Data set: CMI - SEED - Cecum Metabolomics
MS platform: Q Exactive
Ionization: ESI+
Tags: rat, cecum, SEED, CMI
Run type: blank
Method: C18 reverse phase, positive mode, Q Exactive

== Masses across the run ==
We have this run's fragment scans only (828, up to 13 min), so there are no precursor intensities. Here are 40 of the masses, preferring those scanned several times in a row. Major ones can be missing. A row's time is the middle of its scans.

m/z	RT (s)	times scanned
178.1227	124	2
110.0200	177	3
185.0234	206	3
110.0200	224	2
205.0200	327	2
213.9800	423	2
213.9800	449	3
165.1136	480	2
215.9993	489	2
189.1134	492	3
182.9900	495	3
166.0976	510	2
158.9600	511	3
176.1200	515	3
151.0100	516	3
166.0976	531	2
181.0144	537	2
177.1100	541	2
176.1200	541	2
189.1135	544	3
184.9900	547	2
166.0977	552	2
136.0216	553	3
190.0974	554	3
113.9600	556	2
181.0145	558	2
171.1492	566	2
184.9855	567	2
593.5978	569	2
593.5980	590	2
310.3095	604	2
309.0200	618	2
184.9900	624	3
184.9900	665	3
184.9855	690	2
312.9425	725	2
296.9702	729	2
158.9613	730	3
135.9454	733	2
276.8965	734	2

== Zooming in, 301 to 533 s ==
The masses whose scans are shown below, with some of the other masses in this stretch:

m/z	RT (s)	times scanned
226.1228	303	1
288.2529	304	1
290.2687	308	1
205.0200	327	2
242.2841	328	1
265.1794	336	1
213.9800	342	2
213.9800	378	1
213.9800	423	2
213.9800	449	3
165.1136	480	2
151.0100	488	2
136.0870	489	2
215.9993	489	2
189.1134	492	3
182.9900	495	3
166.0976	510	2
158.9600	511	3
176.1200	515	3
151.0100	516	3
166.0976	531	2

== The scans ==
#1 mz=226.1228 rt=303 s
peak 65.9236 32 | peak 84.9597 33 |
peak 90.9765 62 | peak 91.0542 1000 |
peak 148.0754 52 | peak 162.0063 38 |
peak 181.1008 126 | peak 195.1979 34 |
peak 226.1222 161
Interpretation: Composition C15H16NO+; not identified further.
Assigned peaks: 91.0542 C7H7+ (C8H9NO lost) | 148.0754 C9H10NO+ (C6H6 lost) | 181.1008 C14H13+ (CH3NO lost) | 226.1222 C15H16NO+ precursor

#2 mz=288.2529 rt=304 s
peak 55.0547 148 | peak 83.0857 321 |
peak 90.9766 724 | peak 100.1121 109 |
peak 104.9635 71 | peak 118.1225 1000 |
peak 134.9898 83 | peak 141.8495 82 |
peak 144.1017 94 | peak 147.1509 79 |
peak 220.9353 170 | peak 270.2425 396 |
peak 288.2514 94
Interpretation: Likely formula C16H33NO3 ([M+H]+, ion C16H34NO3+).
Possible structures for C16H33NO3 [M+H]+ (probability): CCCCCCCC(O)CC(=O)NC(CO)CCCC (in silico) 0.07 | CCCCCCCC(O)CC(=O)NCCCCCCO (in silico) 0.04 | other 0.89
Assigned peaks: 55.0547 C4H7+ | 83.0857 C6H11+ | 100.1121 C6H14N+ (C10H20O3 lost) | 118.1225 C6H16NO+ (C10H18O2 lost) | 144.1017 C7H14NO2+ (C9H20O lost) | 270.2425 C16H32NO2+ (H2O lost) | 288.2514 C16H34NO3+ precursor

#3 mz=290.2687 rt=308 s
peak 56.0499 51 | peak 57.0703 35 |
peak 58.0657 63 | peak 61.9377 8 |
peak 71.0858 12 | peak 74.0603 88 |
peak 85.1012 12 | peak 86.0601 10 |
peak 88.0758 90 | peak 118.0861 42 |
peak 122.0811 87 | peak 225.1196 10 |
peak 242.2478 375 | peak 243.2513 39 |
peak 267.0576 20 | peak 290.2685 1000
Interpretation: Likely formula C16H35NO3 ([M+H]+, ion C16H36NO3+).
Possible structures for C16H35NO3 [M+H]+ (probability): N,N-bis(2-hydroxyethyl)dodecan-1-amine oxide, CCCCCCCCCCCC[N+]([O-])(CCO)CCO 0.49 | other 0.51
Assigned peaks: 56.0499 C3H6N+ | 57.0703 C4H9+ | 58.0657 C3H8N+ | 74.0603 C3H8NO+ | 88.0758 C4H10NO+ | 118.0861 C5H12NO2+ (C11H24O lost) | 122.0811 C4H12NO3+ (C12H24 lost) | 242.2478 C15H32NO+ (CH4O2 lost) | 290.2685 C16H36NO3+ precursor

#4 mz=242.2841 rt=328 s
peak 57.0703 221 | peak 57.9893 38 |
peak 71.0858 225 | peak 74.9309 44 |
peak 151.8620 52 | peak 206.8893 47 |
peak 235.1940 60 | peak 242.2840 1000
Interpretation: Composition C16H36N+; not identified further.
Assigned peaks: 57.0703 C4H9+ (C12H27N lost) | 71.0858 C5H11+ (C11H25N lost) | 242.2840 C16H36N+ precursor

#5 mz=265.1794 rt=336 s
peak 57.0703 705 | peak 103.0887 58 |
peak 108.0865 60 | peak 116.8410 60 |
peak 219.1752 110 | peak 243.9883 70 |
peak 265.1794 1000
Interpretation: Composition C16H25O3+; not identified further.
Possible structures for C16H24O3 [M+H]+ (probability): Methyl 3,5-di-tert-butyl-4-hydroxybenzoate, COC(=O)c1cc(C(C)(C)C)c(O)c(C(C)(C)C)c1 0.10 | other 0.90
Assigned peaks: 57.0703 C4H9+ | 219.1752 C15H23O+ (CH2O2 lost) | 265.1794 C16H25O3+ precursor

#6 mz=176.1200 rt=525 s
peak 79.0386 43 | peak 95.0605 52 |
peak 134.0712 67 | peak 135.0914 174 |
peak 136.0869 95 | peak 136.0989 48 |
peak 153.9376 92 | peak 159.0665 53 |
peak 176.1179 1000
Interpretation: Ion formula probably C10H14N3+.
Assigned peaks: 95.0605 C5H7N2+ (C5H7N lost) | 134.0712 C7H8N3+ (C3H6 lost) | 135.0914 C8H11N2+ (C2H3N lost) | 136.0869 C7H10N3+ (C3H4 lost) | 136.0989 C8H12N2+• | 176.1179 C10H14N3+ precursor

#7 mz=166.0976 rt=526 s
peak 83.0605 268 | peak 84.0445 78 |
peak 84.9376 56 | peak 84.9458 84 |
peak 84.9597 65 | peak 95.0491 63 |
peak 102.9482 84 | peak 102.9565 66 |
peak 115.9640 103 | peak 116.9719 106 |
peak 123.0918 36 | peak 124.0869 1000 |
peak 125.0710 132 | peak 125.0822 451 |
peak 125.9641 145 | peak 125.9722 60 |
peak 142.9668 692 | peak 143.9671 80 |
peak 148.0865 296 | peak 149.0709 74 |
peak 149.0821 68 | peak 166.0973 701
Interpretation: Likely formula C8H11N3O ([M+H]+, ion C8H12N3O+).
Assigned peaks: 83.0605 C4H7N2+ (C4H5NO lost) | 84.0445 C4H6NO+ (C4H6N2 lost) | 95.0491 C6H7O+ (C2H5N3 lost) | 124.0869 C6H10N3+ (C2H2O lost) | 125.0710 C6H9N2O+ (C2H3N lost) | 148.0865 C8H10N3+ (H2O lost) | 149.0709 C8H9N2O+ (NH3 lost) | 166.0973 C8H12N3O+ precursor

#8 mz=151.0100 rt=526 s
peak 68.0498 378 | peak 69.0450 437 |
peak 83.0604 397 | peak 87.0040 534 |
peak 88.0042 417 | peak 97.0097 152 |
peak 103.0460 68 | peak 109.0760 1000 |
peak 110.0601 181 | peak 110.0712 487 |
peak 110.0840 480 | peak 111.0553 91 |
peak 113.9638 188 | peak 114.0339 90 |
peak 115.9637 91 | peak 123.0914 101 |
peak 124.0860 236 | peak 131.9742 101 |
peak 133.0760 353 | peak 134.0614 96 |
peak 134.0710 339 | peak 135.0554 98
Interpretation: Unknown.

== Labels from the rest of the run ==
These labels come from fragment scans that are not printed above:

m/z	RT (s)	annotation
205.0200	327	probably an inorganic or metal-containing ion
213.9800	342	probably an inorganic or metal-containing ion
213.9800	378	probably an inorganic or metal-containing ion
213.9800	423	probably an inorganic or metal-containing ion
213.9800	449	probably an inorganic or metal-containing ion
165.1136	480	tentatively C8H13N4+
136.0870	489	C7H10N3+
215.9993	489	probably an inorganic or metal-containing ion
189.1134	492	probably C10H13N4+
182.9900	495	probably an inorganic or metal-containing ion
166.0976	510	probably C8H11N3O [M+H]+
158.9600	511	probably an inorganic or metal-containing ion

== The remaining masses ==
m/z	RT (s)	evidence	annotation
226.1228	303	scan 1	C15H16NO+
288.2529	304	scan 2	probably C16H33NO3 [M+H]+
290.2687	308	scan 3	probably C16H35NO3 [M+H]+
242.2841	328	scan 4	C16H36N+
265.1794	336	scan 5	C16H25O3+
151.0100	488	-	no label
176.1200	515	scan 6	tentatively C10H14N3+
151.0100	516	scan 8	no label
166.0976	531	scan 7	probably C8H11N3O [M+H]+